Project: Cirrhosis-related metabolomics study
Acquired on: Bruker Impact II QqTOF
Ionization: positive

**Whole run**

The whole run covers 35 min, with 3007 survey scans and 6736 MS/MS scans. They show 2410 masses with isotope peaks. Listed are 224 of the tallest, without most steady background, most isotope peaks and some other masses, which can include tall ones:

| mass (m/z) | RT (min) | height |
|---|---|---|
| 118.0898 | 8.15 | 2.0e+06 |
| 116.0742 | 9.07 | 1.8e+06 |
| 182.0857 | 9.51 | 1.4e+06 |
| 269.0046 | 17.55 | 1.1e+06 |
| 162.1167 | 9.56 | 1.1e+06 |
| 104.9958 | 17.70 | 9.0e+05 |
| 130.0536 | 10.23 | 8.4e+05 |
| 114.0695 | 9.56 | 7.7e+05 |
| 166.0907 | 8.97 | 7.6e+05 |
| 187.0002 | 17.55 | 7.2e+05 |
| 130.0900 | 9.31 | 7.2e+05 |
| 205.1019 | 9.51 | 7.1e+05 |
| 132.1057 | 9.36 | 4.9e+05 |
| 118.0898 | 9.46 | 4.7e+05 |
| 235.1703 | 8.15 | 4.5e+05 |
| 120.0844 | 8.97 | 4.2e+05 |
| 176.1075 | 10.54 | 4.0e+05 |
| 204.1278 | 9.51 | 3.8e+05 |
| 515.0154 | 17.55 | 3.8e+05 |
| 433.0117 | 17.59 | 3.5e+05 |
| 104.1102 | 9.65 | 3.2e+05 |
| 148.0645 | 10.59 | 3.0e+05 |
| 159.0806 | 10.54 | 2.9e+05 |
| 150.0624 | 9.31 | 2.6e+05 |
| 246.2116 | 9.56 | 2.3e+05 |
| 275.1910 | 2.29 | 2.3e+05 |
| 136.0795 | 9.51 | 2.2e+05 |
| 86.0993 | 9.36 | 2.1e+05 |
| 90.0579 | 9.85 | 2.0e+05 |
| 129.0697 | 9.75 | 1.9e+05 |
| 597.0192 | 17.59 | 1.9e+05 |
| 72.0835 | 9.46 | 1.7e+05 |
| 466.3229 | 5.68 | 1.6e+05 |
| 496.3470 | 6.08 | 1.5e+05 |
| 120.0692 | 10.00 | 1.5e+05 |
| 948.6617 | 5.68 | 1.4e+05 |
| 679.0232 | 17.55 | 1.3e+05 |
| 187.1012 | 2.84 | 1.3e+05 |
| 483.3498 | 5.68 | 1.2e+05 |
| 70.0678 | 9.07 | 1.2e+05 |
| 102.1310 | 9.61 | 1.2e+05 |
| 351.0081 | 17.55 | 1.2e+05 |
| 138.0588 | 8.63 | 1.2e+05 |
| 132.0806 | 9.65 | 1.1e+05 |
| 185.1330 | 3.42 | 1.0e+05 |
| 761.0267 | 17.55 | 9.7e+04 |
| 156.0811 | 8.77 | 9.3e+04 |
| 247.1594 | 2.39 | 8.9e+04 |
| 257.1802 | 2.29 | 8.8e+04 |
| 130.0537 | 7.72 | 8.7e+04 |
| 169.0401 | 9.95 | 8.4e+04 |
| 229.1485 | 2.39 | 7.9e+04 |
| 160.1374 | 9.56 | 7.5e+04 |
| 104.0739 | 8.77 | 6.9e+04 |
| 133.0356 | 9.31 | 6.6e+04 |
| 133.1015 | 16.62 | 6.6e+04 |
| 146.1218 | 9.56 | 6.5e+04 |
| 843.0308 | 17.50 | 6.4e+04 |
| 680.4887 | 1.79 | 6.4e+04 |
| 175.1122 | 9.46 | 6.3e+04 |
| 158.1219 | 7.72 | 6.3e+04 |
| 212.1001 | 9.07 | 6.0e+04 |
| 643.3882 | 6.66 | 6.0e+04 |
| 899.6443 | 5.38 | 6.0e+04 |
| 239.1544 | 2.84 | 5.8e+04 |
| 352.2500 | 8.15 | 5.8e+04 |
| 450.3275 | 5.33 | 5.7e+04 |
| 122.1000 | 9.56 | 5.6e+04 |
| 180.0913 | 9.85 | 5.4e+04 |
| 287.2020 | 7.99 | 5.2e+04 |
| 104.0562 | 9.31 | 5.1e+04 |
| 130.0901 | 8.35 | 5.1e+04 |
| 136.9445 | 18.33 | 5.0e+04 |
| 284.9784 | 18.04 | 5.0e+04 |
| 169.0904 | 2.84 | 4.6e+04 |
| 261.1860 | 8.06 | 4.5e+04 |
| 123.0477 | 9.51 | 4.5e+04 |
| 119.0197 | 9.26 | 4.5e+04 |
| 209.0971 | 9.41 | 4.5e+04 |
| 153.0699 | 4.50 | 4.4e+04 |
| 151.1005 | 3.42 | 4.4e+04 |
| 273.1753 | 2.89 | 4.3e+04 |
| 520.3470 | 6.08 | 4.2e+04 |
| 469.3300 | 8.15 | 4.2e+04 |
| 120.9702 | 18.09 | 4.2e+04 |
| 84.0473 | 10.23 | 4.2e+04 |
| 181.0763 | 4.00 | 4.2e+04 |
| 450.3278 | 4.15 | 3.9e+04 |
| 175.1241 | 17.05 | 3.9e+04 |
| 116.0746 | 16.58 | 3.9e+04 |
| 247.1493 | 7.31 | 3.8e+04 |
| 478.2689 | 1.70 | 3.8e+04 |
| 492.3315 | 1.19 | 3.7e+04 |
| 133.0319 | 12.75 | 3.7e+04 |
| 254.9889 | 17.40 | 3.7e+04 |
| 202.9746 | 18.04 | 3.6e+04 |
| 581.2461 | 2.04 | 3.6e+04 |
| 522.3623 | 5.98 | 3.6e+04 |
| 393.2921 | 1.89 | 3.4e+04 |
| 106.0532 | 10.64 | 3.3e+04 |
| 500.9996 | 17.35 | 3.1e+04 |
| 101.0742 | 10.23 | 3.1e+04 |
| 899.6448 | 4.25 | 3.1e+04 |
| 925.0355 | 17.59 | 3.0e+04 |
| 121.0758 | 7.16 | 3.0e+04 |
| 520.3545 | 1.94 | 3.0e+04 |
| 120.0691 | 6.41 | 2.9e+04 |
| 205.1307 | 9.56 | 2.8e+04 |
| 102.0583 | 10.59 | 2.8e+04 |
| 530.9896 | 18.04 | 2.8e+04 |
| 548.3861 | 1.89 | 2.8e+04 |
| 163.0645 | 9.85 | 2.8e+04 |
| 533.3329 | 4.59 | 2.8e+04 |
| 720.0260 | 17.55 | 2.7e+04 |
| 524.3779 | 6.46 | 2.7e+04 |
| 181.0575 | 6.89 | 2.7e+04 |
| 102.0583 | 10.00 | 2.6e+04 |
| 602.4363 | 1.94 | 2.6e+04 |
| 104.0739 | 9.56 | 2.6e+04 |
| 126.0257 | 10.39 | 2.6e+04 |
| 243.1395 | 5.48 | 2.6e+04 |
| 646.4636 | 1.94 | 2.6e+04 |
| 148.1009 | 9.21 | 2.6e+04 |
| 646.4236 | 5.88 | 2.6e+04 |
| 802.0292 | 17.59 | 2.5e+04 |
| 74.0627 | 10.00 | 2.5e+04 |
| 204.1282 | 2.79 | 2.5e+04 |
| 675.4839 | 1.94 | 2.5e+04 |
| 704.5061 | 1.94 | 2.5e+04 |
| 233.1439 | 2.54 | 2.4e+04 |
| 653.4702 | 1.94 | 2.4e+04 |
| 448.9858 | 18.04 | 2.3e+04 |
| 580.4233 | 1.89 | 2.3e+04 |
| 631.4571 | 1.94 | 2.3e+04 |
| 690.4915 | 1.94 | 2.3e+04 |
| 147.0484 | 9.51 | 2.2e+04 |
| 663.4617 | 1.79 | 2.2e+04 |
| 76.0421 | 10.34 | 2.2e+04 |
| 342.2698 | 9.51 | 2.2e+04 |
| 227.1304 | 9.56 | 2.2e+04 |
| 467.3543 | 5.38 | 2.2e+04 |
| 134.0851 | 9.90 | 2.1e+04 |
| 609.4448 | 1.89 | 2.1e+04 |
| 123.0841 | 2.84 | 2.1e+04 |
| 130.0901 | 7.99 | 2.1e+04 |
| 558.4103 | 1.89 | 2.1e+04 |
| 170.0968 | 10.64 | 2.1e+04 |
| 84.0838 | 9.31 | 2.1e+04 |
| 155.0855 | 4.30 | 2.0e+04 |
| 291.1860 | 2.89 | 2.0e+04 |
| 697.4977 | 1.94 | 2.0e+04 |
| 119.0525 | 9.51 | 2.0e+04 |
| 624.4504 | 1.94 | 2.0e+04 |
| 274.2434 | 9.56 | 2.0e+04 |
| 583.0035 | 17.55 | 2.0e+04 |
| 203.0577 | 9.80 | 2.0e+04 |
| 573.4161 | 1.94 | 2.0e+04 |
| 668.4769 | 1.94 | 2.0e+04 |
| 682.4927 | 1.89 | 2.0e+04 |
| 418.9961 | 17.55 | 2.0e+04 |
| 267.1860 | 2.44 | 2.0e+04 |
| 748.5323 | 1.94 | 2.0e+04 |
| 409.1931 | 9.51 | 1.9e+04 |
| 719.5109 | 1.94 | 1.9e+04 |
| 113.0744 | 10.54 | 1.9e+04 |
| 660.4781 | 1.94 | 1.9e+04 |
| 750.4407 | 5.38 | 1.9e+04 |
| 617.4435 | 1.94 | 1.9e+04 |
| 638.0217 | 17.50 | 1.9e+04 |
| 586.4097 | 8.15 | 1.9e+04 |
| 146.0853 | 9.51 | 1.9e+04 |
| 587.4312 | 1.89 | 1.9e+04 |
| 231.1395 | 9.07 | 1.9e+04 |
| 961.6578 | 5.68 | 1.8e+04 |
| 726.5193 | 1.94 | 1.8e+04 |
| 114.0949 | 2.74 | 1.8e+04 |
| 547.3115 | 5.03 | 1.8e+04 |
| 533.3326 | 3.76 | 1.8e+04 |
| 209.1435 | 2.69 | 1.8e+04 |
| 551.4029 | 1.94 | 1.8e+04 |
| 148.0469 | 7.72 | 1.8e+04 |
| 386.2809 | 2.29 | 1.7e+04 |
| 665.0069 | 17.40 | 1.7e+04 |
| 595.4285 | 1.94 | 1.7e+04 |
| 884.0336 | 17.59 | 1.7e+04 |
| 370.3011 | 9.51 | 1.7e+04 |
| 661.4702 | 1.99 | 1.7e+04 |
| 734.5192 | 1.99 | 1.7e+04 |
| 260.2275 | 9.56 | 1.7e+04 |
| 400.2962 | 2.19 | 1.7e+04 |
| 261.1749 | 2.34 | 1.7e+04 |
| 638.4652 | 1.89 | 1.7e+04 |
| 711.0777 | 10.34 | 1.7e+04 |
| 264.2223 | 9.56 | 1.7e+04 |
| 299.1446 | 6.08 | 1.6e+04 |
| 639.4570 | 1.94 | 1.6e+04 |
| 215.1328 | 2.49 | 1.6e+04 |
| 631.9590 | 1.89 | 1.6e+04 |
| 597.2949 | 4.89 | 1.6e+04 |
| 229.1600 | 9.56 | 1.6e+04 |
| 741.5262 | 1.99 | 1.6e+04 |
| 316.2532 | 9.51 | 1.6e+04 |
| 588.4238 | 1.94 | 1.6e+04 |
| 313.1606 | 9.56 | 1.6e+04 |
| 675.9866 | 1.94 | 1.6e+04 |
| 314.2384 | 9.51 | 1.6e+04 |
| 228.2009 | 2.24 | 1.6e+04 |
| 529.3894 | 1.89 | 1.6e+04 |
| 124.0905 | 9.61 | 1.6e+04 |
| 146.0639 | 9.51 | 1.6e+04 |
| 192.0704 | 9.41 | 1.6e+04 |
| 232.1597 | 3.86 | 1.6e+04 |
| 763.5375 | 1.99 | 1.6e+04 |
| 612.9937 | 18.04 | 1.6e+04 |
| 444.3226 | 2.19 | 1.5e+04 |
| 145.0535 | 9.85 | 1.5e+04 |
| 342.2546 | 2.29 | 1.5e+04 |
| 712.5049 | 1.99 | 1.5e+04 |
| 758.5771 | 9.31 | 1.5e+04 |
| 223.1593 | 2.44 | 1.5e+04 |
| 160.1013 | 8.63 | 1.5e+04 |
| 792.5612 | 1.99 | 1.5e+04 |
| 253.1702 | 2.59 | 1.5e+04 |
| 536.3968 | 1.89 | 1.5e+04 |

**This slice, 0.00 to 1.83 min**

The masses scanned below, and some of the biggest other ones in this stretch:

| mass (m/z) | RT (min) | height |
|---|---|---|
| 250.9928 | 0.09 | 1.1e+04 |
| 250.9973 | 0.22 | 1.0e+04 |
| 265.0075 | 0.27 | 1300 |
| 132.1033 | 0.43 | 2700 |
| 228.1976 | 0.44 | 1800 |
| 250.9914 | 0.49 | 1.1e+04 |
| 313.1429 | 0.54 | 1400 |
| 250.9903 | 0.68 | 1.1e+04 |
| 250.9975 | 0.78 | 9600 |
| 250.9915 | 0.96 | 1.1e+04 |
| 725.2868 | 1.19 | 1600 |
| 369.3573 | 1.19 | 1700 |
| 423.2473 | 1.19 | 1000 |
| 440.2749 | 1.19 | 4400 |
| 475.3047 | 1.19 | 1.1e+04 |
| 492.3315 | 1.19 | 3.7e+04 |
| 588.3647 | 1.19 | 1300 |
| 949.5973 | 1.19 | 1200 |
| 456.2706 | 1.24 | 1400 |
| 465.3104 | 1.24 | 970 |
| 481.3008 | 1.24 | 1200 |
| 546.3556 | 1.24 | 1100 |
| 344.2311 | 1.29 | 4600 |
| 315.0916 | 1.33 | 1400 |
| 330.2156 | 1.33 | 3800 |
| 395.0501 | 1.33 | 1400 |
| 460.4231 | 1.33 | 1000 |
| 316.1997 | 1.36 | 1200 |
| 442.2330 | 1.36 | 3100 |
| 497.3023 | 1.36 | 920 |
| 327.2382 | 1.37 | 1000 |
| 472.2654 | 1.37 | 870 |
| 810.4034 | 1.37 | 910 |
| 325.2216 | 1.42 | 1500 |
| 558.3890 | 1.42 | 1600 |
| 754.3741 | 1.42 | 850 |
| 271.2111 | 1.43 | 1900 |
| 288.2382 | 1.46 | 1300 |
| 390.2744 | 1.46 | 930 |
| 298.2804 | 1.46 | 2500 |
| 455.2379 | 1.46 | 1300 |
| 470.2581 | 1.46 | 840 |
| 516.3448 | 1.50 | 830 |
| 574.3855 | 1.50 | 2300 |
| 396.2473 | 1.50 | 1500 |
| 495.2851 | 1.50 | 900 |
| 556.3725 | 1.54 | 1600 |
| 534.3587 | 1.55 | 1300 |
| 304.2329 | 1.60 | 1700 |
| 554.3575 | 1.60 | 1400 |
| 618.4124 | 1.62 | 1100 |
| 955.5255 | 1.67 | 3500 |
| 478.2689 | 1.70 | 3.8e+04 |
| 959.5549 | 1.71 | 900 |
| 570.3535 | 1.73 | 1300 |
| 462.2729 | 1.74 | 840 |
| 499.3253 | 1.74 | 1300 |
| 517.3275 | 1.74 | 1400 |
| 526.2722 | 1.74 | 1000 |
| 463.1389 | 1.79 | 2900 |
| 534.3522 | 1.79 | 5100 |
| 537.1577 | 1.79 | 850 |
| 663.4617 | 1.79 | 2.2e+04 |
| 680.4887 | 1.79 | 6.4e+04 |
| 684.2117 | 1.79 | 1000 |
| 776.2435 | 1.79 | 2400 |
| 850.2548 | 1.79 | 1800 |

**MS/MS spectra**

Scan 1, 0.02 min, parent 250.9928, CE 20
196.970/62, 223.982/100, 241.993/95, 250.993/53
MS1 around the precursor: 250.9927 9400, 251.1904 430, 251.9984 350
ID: Likely inorganic or metal-containing ion. Estimated probability 0.80.

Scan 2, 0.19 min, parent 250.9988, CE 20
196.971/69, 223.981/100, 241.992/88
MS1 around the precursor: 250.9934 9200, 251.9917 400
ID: Likely inorganic or metal-containing ion. This scan alone may not settle the call. Estimated probability 0.78.

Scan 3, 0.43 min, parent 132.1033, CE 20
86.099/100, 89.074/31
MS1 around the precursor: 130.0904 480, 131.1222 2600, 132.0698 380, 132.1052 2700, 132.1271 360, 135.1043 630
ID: Ion formula C6H14NO2+; adduct and structure open. This scan alone may not settle the call.

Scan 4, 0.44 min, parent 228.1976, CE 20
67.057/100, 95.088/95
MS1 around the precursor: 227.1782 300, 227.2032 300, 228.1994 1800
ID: Ion formula C13H26NO2+; adduct and structure open. This scan alone may not settle the call. Some main peaks are unassigned, so the spectrum may be mixed.

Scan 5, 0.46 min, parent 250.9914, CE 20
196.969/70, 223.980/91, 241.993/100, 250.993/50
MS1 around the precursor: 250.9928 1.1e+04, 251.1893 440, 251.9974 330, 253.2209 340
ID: Likely inorganic or metal-containing ion. Estimated probability 0.80.

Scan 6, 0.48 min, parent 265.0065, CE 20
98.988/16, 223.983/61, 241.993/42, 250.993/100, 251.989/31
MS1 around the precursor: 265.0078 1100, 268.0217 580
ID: Likely inorganic or metal-containing ion. This scan alone may not settle the call. Estimated probability 0.78.

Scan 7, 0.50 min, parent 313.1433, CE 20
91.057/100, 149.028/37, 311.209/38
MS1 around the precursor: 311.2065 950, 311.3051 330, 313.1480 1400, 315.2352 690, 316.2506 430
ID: Ion formula probably C19H21O4+. This scan alone may not settle the call. Some main peaks are unassigned, so the spectrum may be mixed.

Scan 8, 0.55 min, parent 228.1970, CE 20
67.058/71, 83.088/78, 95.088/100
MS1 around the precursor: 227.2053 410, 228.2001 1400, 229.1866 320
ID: Ion formula probably C13H26NO2+. Some main peaks are unassigned, so the spectrum may be mixed.

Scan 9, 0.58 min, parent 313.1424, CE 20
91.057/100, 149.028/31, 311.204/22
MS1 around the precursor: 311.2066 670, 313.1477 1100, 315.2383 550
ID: Ion formula probably C19H21O4+. This scan alone may not settle the call. Some main peaks are unassigned, so the spectrum may be mixed.

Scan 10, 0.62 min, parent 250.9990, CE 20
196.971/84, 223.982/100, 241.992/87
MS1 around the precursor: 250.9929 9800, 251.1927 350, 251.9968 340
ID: Likely inorganic or metal-containing ion. Estimated probability 0.80.

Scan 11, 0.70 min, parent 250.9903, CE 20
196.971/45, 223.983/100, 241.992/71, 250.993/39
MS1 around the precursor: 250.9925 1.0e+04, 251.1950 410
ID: Likely inorganic or metal-containing ion. Estimated probability 0.80.

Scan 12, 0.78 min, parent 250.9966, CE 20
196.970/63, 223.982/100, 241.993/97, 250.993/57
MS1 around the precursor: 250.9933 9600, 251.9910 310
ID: Likely inorganic or metal-containing ion. This scan alone may not settle the call. Estimated probability 0.77.

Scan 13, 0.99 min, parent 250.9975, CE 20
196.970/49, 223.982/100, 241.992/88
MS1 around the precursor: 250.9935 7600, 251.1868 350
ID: Likely inorganic or metal-containing ion. This scan alone may not settle the call. Estimated probability 0.69.

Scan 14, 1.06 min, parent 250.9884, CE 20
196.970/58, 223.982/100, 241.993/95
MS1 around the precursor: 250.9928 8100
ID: Likely inorganic or metal-containing ion. Estimated probability 0.80.

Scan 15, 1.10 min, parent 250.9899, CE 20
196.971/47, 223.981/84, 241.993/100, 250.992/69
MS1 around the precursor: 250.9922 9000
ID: Likely inorganic or metal-containing ion. Estimated probability 0.80.

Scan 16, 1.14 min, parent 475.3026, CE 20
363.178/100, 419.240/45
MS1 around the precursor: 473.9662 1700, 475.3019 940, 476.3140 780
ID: Ion formula C28H44O4P+; adduct and structure open. This scan alone may not settle the call. Some main peaks are unassigned, so the spectrum may be mixed.

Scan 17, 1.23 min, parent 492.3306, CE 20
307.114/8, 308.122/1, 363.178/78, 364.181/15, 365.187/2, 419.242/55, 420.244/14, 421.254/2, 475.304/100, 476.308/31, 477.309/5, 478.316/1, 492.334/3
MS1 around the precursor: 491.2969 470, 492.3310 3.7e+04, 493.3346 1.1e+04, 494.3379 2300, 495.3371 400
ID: Comes out with scan 16, and the two masses fit one molecule, C28H43O4P, as [M+H]+ there and [M+NH4]+ here. That would make the ion C28H47NO4P+.

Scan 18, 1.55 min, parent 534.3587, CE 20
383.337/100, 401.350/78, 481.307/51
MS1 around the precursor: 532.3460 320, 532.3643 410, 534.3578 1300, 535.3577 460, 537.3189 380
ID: Ion formula probably C27H53NO7P+. Estimated probability 0.73.
Peak assignments:
481.307 C27H46O5P+ loss of 2 H2O + NH3

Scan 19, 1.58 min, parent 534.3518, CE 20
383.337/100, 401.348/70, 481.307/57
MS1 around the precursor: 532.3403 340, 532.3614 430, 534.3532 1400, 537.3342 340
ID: Ion formula probably C27H53NO7P+. Estimated probability 0.73.
Peak assignments:
481.307 C27H46O5P+ loss of 2 H2O + NH3

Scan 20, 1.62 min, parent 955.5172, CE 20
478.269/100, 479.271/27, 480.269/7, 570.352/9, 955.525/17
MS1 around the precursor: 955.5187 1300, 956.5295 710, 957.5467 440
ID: Ion formula probably C52H79N2O10S2+. This ion alone may not settle the call. Estimated probability 0.55.

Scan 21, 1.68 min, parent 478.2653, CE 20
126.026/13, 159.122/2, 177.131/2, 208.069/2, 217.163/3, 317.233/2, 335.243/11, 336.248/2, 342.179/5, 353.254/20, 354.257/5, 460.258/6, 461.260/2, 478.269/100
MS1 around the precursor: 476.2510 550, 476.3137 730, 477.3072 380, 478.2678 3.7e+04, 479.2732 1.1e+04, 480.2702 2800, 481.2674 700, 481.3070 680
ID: Ion formula C26H40NO5S+; adduct and structure open. Estimated probability 0.96. Class: Steroids and steroid derivatives. This scan alone may not settle the call.
Peak assignments:
353.254 C21H37O2S+
335.243 C21H35OS+
217.163 C12H25OS+
177.131 C9H21OS+
159.122 C9H19S+

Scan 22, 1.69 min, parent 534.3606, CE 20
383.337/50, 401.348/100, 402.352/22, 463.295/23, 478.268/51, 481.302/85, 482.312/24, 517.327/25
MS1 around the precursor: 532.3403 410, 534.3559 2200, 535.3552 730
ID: Ion formula probably C27H53NO7P+. This scan alone may not settle the call. Estimated probability 0.71.
Peak assignments:
517.327 C27H50O7P+ loss of NH3
463.295 C27H44O4P+

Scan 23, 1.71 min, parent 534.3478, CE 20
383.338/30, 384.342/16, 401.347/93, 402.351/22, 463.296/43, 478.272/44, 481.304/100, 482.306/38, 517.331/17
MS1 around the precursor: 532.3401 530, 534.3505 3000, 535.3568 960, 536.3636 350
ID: Ion formula C27H52NO7S+; adduct and structure open. This scan alone may not settle the call. Estimated probability 0.96.
Peak assignments:
481.304 C27H45O5S+ loss of 2 H2O + NH3
401.347 C24H49O2S+
383.338 C24H47OS+

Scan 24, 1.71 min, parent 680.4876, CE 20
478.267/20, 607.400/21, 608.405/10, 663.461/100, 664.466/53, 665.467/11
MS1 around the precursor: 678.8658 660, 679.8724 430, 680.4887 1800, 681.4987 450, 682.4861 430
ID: Tentatively Tris(2,4-di-tert-butylphenyl)phosphate, CC(C)(C)c1ccc(OP(=O)(Oc2ccc(C(C)(C)C)cc2C(C)(C)C)Oc2ccc(C(C)(C)C)cc2C(C)(C)C)c(C(C)(C)C)c1 or a related isomer (C42H63O4P, [M+NH4]+). Estimated probability 0.65.
Possible structures for C42H63O4P [M+NH4]+ (probability):
Tris(2,4-di-tert-butylphenyl)phosphate, CC(C)(C)c1ccc(OP(=O)(Oc2ccc(C(C)(C)C)cc2C(C)(C)C)Oc2ccc(C(C)(C)C)cc2C(C)(C)C)c(C(C)(C)C)c1: 0.33
other: 0.67
Peak assignments:
663.461 C42H64O4P+ loss of NH3

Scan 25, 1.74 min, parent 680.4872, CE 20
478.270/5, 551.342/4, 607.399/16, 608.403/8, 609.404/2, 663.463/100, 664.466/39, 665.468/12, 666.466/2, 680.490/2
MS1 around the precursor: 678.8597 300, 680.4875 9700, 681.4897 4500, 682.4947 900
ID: Ion formula probably C42H67NO4P+.

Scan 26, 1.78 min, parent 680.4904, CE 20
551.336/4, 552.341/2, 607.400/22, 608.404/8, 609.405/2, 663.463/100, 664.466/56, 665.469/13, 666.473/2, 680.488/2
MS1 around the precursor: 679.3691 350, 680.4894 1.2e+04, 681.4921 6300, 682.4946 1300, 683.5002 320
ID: Ion formula probably C42H67NO4P+.

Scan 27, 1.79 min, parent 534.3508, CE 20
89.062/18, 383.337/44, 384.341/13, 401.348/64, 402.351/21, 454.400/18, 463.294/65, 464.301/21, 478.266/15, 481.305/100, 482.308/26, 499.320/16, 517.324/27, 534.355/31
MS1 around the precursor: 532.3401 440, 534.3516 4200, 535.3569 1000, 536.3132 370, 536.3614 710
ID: Ion formula C27H52NO7S+; adduct and structure open. Estimated probability 0.95. Class: Steroids and steroid derivatives. This scan alone may not settle the call.
Peak assignments:
517.324 C27H49O7S+ loss of NH3
464.301 C23H46NO6S+ loss of C4H6O
401.348 C24H49O2S+
383.337 C24H47OS+

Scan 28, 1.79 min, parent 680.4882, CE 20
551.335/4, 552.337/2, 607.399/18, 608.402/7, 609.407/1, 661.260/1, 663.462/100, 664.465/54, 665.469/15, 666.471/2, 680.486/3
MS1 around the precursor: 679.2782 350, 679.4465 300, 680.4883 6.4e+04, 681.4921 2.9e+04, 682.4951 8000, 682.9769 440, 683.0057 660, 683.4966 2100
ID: Ion formula probably C42H67NO4P+.

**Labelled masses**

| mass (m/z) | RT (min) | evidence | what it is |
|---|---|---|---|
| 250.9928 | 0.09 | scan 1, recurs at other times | probably an inorganic or metal-containing ion (perhaps background, or a peak's tail) |
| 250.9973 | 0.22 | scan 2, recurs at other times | probably an inorganic or metal-containing ion (perhaps background, or a peak's tail) |
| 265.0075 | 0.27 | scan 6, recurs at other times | probably an inorganic or metal-containing ion (perhaps background, or a peak's tail) |
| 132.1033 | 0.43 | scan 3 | probably C6H14NO2+ |
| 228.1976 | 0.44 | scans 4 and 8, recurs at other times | probably C13H26NO2+ (the spectrum may be mixed) (perhaps background, or a peak's tail) |
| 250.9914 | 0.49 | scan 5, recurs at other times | probably an inorganic or metal-containing ion (perhaps background, or a peak's tail) |
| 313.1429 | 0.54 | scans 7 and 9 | tentatively C19H21O4+ (the spectrum may be mixed) |
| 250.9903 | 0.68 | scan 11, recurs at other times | probably an inorganic or metal-containing ion (perhaps background, or a peak's tail) |
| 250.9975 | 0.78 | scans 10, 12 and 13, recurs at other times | probably an inorganic or metal-containing ion (perhaps background, or a peak's tail) |
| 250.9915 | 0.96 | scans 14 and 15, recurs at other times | probably an inorganic or metal-containing ion (perhaps background, or a peak's tail) |
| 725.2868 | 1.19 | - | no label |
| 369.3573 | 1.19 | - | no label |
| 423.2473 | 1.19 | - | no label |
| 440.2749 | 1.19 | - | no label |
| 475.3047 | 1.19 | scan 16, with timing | probably [M+H]+ of the molecule that gives 492.3315 (C28H43O4P) |
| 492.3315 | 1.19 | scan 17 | probably C28H43O4P [M+NH4]+ |
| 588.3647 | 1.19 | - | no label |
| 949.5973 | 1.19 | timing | probably [2M+H]+ of the molecule that gives 492.3315 (C28H43O4P) |
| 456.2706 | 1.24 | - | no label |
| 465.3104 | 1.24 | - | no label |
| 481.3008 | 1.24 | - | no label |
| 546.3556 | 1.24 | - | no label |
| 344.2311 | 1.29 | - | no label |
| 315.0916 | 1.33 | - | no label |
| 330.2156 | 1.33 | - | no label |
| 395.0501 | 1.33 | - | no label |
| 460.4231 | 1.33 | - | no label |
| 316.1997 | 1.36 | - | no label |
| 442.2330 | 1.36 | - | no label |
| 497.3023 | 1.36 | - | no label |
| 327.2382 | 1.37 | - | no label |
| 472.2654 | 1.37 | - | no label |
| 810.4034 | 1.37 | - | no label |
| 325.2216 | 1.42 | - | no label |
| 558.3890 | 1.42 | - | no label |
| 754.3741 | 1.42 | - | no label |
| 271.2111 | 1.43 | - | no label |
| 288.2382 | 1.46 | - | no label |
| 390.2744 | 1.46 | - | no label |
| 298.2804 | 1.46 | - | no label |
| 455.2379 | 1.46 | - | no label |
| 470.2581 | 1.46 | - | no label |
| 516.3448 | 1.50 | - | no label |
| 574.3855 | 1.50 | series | likely an ethoxylated polymer, one of a series 44.026 Da apart in neutral mass |
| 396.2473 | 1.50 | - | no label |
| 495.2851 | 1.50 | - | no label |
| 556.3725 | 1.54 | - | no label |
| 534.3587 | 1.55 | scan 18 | tentatively C27H53NO7P+ |
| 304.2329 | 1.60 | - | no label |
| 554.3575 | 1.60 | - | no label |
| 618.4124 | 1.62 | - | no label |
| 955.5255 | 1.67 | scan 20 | tentatively C52H79N2O10S2+ |
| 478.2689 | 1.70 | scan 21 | probably C26H40NO5S+ |
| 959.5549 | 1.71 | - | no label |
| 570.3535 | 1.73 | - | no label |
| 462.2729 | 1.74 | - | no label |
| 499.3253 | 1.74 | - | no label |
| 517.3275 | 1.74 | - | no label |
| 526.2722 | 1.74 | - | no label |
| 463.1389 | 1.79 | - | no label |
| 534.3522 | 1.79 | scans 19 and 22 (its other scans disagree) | tentatively C27H53NO7P+ |
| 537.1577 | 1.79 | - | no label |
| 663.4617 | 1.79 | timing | probably [M+H]+ of the molecule that gives 680.4887 (tentatively Tris(2,4-di-tert-butylphenyl)phosphate or an isomer), usually a lab contaminant |
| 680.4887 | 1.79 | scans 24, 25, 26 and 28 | tentatively Tris(2,4-di-tert-butylphenyl)phosphate or an isomer, C42H63O4P [M+NH4]+, usually a lab contaminant |
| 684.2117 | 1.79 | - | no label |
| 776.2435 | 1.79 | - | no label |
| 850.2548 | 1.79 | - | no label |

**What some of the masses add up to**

- At 1.19 min, 3 masses probably come from one molecule, C28H43O4P: 492.3315 [M+NH4]+, 475.3047 [M+H]+ and 949.5973 [2M+H]+.
- At 1.79 min, 2 masses probably come from one molecule, tentatively Tris(2,4-di-tert-butylphenyl)phosphate or an isomer (C42H63O4P), usually a lab contaminant: 680.4887 [M+NH4]+ and 663.4617 [M+H]+.